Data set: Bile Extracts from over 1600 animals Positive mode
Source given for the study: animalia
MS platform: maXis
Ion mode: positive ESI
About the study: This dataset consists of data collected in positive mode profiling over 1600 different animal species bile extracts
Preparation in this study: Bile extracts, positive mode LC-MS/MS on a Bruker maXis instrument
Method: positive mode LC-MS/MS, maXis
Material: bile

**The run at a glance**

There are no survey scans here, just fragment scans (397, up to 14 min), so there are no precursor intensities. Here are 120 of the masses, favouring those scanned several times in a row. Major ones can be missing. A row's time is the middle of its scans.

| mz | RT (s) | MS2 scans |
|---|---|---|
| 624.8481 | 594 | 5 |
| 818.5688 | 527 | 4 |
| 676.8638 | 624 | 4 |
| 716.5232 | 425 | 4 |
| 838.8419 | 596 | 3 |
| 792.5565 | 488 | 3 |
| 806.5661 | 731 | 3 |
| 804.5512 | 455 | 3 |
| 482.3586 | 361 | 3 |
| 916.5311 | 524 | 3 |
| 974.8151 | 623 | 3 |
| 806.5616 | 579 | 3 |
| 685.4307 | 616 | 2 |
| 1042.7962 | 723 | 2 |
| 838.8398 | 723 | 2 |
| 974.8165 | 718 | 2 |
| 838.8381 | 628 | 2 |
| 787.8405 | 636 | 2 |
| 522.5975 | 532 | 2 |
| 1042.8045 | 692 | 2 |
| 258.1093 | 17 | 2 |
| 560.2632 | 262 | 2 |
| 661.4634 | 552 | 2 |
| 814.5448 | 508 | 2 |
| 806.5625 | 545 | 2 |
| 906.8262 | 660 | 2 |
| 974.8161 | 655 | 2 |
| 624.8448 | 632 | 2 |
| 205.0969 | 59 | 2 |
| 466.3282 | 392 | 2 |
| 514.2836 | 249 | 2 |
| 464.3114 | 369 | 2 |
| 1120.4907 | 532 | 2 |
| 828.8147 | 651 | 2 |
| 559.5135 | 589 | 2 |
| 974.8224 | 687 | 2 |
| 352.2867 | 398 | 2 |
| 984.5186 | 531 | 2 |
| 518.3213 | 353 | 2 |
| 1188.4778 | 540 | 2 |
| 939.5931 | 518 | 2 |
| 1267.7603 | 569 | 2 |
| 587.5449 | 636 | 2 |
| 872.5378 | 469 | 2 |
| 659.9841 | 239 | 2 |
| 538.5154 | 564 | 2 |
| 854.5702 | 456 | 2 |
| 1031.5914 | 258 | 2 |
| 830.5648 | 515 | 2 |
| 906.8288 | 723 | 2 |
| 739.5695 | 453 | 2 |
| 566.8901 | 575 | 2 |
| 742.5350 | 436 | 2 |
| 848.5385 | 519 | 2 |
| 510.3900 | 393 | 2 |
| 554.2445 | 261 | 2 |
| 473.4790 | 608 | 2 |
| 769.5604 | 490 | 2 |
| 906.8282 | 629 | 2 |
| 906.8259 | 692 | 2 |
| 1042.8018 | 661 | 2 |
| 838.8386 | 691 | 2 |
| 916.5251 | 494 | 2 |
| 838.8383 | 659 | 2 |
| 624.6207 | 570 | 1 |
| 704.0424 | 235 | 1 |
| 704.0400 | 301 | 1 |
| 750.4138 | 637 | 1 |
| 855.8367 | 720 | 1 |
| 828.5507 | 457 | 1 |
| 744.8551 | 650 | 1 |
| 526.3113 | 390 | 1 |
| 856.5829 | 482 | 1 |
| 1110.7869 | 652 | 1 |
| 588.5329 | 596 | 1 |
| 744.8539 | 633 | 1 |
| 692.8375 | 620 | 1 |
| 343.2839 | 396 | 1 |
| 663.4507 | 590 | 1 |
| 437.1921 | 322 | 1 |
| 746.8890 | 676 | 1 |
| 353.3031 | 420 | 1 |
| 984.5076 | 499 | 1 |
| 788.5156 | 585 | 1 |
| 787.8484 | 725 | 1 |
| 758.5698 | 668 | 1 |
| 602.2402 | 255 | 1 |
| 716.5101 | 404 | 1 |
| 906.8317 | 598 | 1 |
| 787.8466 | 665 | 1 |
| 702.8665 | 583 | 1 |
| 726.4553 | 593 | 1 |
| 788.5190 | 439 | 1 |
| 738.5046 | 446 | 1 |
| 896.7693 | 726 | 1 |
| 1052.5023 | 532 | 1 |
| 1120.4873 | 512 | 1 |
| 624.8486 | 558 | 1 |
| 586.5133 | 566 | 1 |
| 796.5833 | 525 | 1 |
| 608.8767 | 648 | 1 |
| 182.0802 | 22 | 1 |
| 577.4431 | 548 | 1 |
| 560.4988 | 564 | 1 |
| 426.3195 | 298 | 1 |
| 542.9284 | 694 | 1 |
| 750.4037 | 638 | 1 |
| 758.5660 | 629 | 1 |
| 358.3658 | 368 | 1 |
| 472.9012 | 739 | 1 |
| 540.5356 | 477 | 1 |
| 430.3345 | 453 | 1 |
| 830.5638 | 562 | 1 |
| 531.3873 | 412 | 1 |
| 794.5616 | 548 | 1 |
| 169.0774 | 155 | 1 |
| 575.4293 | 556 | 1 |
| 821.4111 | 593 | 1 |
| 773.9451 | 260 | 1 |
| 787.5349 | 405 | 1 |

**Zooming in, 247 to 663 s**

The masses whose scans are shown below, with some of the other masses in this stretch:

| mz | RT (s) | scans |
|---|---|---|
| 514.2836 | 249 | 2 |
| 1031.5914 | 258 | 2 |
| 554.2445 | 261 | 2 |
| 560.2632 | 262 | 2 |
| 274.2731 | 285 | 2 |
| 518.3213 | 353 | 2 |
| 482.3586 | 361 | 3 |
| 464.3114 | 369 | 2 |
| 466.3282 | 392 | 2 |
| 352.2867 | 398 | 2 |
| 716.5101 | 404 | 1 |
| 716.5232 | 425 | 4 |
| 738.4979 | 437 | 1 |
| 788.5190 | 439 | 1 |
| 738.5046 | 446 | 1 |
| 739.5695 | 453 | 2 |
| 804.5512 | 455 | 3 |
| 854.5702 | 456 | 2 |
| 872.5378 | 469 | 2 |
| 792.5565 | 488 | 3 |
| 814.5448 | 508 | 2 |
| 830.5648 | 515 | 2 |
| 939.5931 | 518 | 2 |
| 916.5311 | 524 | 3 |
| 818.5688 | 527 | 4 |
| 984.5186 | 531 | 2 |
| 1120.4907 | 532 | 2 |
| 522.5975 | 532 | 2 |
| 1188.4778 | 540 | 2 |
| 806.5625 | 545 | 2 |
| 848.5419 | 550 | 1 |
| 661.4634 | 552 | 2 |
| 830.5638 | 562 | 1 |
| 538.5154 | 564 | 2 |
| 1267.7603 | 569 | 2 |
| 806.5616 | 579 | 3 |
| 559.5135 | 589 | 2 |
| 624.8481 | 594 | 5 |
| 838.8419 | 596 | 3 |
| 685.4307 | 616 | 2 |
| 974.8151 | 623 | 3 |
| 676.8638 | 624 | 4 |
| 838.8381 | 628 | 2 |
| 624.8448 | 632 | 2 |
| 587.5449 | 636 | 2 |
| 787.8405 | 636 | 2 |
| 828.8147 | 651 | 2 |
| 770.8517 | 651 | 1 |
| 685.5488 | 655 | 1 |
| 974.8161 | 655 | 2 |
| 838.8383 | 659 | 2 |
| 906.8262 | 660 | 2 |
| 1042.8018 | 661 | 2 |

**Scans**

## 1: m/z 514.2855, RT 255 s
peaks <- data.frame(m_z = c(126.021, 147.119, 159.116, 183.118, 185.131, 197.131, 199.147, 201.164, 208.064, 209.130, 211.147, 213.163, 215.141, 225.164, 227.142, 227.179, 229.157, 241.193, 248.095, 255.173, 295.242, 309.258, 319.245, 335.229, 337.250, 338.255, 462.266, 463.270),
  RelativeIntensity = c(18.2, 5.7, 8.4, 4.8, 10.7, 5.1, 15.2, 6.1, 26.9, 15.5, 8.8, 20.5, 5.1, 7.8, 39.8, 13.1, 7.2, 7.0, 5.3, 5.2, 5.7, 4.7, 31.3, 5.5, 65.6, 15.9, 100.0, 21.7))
The ion is C26H44NO7S+. Estimated probability 0.97. Class: Steroids and steroid derivatives.
Fragment ions:
m/z 126.021 C2H8NO3S+
m/z 147.119 C8H19S+
m/z 159.116 C12H15+
m/z 185.131 C14H17+
m/z 197.131 C15H17+
m/z 199.147 C15H19+
m/z 201.164 C15H21+
m/z 208.064 C7H14NO4S+
m/z 209.130 C16H17+
m/z 211.147 C16H19+
m/z 213.163 C16H21+
m/z 215.141 C15H19O+
m/z 225.164 C17H21+
m/z 227.142 C16H19O+
m/z 227.179 C17H23+
m/z 229.157 C16H21O+
m/z 241.193 C18H25+
m/z 248.095 C10H18NO4S+
m/z 255.173 C18H23O+
m/z 337.250 C24H33O+

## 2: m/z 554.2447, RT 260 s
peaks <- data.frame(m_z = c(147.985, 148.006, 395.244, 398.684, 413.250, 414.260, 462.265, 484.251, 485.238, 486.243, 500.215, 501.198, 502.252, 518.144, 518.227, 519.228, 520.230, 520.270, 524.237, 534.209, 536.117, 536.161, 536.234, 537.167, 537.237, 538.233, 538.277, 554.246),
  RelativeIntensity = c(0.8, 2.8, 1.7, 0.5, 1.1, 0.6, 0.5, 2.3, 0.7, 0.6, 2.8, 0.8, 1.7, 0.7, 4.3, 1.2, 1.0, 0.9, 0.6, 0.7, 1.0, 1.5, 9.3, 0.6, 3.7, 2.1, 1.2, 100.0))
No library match. Formula: undetermined. Neutral losses: H2O to 536.234, 2 H2O to 518.227, 3 H2O to 500.215.

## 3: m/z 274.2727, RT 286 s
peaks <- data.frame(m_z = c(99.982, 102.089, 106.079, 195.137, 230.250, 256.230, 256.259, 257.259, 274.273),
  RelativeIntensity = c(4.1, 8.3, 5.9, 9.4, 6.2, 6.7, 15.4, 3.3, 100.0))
The ion is C16H36NO2+. A better scan would help confirm this.

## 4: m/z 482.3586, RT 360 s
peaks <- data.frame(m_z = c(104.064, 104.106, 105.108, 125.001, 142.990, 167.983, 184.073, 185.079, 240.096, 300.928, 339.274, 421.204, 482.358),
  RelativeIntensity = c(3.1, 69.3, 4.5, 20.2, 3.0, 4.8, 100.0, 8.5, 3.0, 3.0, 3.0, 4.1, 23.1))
Likely the lipid LPC O-16:0 (C24H52NO6P, [M+H]+). Estimated probability 0.88.
Fragment ions:
m/z 104.106 C5H14NO+
m/z 125.001 C2H6O4P+
m/z 482.358 C24H53NO6P+ (precursor)

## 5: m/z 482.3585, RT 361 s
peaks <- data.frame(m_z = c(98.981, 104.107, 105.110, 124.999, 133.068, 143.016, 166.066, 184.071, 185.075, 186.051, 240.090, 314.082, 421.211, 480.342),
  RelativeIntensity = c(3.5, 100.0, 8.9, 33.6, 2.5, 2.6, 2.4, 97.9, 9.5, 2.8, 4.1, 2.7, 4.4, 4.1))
Likely the lipid LPC O-16:0 (C24H52NO6P, [M+H]+). Estimated probability 0.89.
Fragment ions:
m/z 104.107 C5H14NO+
m/z 124.999 C2H6O4P+

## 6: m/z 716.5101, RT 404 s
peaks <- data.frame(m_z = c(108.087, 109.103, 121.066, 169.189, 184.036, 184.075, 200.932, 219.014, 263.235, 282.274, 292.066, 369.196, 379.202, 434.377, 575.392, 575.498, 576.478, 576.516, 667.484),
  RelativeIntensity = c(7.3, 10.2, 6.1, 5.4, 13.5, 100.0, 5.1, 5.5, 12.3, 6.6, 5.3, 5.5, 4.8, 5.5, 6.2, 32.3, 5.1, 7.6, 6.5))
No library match. Formula: undetermined. Neutral losses: C2H8NO4P to 575.498. Low-mass fragments fit 109.103 C8H13+.

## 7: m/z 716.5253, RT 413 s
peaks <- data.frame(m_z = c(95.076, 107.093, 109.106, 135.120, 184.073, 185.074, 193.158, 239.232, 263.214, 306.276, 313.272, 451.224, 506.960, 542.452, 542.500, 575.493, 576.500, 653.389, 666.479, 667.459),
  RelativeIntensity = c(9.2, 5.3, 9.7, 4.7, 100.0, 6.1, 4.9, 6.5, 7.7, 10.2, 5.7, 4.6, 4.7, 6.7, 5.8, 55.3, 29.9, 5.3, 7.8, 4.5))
Tentatively the lipid PE 34:2 (C39H74NO8P, [M+H]+). A better scan would help confirm this. Estimated probability 0.57.
Fragment ions:
m/z 193.158 C13H21O+
m/z 306.276 C20H36NO+
m/z 313.272 C19H37O3+
m/z 576.500 C36H66NO4+ (C3H9O4P lost)
m/z 666.479 C38H69NO6P+

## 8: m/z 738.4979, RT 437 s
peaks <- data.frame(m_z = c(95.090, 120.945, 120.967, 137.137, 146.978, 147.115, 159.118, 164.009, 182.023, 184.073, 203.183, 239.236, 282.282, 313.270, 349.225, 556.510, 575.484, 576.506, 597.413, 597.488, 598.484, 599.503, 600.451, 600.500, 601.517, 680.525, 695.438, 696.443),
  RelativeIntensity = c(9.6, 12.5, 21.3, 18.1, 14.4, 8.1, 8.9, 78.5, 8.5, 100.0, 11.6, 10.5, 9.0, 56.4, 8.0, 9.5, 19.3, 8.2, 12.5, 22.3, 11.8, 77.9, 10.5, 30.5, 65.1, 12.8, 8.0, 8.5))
Tentative composition C39H74NNaO8P+. Estimated probability 0.87. Class: Glycerophospholipids. Another ion of the same compound would help confirm this.
Fragment ions:
m/z 120.967 C2H2O4P+
m/z 159.118 C12H15+
m/z 239.236 C16H31O+
m/z 313.270 C19H37O3+
m/z 599.503 C37H68NaO4+ (C2H6NO4P lost)
m/z 601.517 C37H70NaO4+ (C2H4NO4P lost)

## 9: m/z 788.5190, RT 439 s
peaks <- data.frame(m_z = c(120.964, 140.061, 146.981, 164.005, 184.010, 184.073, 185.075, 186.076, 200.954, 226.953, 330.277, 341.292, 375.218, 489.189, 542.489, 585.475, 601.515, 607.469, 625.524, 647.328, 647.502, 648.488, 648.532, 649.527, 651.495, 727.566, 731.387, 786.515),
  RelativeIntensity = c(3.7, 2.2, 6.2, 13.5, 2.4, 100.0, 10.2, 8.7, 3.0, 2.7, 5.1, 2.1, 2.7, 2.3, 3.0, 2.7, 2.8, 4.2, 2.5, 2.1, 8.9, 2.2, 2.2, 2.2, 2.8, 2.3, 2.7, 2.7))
Tentative composition C45H75NO8P+. Estimated probability 0.56.
Fragment ions:
m/z 330.277 C22H36NO+
m/z 647.502 C43H67O4+ (C2H8NO4P lost)

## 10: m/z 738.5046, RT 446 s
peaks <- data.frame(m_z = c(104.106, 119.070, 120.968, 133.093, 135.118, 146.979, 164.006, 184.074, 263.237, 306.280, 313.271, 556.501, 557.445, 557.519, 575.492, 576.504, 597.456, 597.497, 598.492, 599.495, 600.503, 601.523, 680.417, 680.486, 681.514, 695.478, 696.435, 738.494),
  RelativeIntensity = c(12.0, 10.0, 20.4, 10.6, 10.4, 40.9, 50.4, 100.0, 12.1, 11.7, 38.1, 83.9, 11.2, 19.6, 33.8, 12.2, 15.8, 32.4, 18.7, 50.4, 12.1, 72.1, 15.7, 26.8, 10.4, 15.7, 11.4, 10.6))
Tentative composition C41H73NO8P+.
Fragment ions:
m/z 104.106 C5H14NO+
m/z 119.070 C5H11O3+
m/z 120.968 C2H2O4P+
m/z 135.118 C10H15+
m/z 263.237 C18H31O+
m/z 306.280 C20H36NO+
m/z 313.271 C19H37O3+
m/z 597.497 C36H70O4P+ (C5H3NO4 lost)
m/z 598.492 C35H69NO4P+ (C6H4O4 lost)
m/z 601.523 C39H69O4+ (C2H4NO4P lost)

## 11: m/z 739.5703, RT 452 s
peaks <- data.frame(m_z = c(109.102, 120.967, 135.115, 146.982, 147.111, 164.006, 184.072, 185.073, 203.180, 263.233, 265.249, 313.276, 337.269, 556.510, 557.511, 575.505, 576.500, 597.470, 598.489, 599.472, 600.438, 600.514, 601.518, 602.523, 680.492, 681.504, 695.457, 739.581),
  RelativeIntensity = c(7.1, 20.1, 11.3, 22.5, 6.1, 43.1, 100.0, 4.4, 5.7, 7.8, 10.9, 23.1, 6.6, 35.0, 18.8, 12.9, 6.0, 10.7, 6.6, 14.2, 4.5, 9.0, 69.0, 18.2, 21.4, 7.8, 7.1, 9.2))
Tentatively the lipid SM 37:3;O3 (C42H81N2O7P, [M+H-H2O]+). Estimated probability 0.57.
Fragment ions:
m/z 109.102 C8H13+
m/z 120.967 C2H2O4P+
m/z 135.115 C10H15+
m/z 146.982 C4H4O4P+
m/z 147.111 C6H15N2O2+
m/z 203.180 C15H23+
m/z 556.510 C37H66NO2+ (C5H14NO4P lost)
m/z 597.470 C34H66N2O4P+ (C8H14O2 lost)
m/z 599.472 C35H68O5P+ (C7H12N2O lost)
m/z 600.438 C33H63NO6P+ (C9H17N lost)
m/z 680.492 C39H71NO6P+ (C3H9N lost)
m/z 739.581 C42H80N2O6P+ (precursor)

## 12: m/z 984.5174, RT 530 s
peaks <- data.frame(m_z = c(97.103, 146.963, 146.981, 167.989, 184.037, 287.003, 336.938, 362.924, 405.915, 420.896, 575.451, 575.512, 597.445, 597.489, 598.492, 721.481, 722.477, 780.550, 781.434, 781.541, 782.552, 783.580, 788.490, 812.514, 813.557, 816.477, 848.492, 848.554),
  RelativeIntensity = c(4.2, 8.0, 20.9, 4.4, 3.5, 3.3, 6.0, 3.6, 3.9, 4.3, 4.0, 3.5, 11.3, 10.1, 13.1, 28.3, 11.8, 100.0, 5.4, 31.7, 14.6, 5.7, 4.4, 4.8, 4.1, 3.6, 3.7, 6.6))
Tentative composition C47H79NNaO19+. Another ion of the same compound would help confirm this. Estimated probability 0.50.
Fragment ions:
m/z 167.989 C4H3NNaO5+
m/z 575.451 C32H63O8+
m/z 598.492 C40H65NNaO+

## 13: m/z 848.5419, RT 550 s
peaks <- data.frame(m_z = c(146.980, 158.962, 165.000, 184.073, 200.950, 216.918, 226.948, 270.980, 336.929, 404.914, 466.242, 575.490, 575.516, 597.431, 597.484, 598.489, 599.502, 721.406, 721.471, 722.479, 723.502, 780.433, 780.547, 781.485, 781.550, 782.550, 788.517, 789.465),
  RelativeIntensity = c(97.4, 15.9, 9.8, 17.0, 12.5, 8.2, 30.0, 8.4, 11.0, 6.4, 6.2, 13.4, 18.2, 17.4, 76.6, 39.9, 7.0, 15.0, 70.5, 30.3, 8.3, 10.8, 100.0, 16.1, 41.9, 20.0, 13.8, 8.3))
Tentative composition C45H80NNaO10P+. Another ion of the same compound would help confirm this. Estimated probability 0.59.
Fragment ions:
m/z 146.980 C2H5NaO4P+
m/z 721.406 C37H63NaO10P+ (C8H17N lost)
m/z 788.517 C43H76NNaO8P+ (C2H4O2 lost)
m/z 789.465 C42H71NaO10P+ (C3H9N lost)

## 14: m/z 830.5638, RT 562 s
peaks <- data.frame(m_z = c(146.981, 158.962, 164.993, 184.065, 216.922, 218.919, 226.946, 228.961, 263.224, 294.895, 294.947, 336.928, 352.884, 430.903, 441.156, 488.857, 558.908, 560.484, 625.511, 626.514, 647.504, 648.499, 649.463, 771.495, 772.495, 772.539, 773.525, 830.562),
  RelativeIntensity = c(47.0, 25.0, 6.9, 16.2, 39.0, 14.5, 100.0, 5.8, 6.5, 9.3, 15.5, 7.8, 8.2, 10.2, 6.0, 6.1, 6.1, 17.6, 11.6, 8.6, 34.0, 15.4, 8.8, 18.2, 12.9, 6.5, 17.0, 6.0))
Tentative composition C46H82NNaO8P+. Estimated probability 0.61.
Fragment ions:
m/z 146.981 C2H5NaO4P+
m/z 771.495 C43H73NaO8P+ (C3H9N lost)
m/z 772.495 C42H72NNaO8P+ (C4H10 lost)
m/z 830.562 C46H82NNaO8P+ (precursor)

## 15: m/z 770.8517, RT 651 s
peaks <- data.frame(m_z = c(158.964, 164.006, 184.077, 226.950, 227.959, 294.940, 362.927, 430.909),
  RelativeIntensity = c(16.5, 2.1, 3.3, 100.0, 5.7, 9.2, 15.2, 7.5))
Likely salt cluster ion. Estimated probability 0.90.

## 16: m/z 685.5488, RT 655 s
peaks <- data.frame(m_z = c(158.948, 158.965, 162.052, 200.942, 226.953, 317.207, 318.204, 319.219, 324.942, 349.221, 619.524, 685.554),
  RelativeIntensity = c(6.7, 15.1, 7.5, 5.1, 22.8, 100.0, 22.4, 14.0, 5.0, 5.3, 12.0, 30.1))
Ion C45H74NaO3+, likely [M+Na]+ of C45H74O3; structure open. A better scan would help confirm this. Estimated probability 0.74.
Fragment ions:
m/z 317.207 C18H30NaO3+
m/z 685.554 C45H74NaO3+ (precursor)

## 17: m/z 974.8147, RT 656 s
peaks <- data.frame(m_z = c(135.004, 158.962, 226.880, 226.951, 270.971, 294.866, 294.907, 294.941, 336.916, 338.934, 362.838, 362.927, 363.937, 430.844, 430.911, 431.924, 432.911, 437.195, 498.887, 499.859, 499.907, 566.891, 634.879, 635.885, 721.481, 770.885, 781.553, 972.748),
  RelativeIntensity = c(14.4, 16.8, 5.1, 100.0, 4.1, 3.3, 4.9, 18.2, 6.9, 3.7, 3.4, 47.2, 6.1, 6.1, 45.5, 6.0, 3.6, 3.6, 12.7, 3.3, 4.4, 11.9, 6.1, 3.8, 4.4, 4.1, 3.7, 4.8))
Tentative composition C63H108NO6+. A better scan would help confirm this. Some main peaks are unassigned, so the spectrum may be mixed.

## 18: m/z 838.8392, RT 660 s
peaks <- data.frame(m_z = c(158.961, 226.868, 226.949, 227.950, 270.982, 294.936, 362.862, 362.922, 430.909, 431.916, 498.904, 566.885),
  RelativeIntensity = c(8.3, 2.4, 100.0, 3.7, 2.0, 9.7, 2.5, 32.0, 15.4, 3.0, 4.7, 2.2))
Likely salt cluster ion. Estimated probability 0.89.

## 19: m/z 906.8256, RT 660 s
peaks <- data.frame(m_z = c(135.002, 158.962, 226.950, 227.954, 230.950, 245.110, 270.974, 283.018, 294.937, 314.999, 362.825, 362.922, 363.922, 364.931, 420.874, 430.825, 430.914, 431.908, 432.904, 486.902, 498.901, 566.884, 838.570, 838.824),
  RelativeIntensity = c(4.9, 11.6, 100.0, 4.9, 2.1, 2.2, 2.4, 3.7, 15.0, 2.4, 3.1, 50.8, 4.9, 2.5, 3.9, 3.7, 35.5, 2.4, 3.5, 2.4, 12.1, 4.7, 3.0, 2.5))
Likely salt cluster ion. Estimated probability 0.90.

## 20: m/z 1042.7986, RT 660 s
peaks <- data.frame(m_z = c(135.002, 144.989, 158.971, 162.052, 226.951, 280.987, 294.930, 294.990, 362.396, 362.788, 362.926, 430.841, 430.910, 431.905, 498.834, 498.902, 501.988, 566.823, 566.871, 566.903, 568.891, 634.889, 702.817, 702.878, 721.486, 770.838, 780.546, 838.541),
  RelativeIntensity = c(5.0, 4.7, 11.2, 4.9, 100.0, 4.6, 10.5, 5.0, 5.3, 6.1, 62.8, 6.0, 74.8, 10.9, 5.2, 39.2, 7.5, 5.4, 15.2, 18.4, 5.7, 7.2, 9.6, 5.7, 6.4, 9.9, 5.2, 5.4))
Likely salt cluster ion. Estimated probability 0.70.

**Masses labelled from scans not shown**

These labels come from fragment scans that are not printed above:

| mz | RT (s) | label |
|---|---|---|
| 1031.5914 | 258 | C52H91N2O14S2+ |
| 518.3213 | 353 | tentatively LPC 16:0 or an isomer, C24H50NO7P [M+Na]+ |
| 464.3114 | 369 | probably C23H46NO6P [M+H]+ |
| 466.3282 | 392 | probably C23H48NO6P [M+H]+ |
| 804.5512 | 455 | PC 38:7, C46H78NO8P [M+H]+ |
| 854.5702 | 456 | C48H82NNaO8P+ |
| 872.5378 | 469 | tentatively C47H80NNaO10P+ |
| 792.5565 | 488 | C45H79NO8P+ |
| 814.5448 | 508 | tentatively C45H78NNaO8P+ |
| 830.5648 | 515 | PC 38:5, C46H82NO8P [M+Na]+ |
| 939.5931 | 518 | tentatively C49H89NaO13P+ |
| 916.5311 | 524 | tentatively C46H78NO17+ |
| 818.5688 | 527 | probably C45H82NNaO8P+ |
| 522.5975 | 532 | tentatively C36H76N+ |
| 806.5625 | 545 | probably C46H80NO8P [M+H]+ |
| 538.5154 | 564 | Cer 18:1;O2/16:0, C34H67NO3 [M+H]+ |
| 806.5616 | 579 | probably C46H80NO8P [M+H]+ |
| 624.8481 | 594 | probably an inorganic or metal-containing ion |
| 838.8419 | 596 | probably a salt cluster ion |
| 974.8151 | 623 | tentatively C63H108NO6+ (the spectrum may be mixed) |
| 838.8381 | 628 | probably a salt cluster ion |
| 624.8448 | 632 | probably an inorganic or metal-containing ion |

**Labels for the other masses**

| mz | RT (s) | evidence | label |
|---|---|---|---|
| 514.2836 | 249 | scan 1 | C26H44NO7S+ |
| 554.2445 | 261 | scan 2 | unlabelled |
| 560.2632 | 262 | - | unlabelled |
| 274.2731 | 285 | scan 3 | probably C16H36NO2+ |
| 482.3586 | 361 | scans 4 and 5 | likely LPC O-16:0, C24H52NO6P [M+H]+ |
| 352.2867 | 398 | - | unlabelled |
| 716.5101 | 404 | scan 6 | unlabelled |
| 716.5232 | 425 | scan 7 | tentatively PE 34:2, C39H74NO8P [M+H]+ |
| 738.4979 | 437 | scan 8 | tentatively C39H74NNaO8P+ |
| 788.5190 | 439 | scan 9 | tentatively C45H75NO8P+ |
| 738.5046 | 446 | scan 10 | tentatively C41H73NO8P+ |
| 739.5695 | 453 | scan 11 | tentatively SM 37:3;O3, C42H81N2O7P [M+H-H2O]+ |
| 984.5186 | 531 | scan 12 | tentatively C47H79NNaO19+ |
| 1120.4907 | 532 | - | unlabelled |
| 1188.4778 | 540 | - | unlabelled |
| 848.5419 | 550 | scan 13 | tentatively C45H80NNaO10P+ |
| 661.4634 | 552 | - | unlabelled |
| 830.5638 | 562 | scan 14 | tentatively C46H82NNaO8P+ |
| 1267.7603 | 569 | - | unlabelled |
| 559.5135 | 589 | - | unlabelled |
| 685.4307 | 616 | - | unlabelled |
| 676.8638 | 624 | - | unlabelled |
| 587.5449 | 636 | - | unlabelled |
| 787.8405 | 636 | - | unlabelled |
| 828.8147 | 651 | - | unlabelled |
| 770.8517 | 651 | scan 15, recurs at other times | probably a salt cluster ion (perhaps background, or a peak's tail) |
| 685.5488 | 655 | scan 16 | probably C45H74O3 [M+Na]+ |
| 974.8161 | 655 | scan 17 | tentatively C63H108NO6+ (the spectrum may be mixed) |
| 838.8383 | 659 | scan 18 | probably a salt cluster ion |
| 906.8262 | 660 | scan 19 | probably a salt cluster ion |
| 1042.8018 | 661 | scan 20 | probably a salt cluster ion |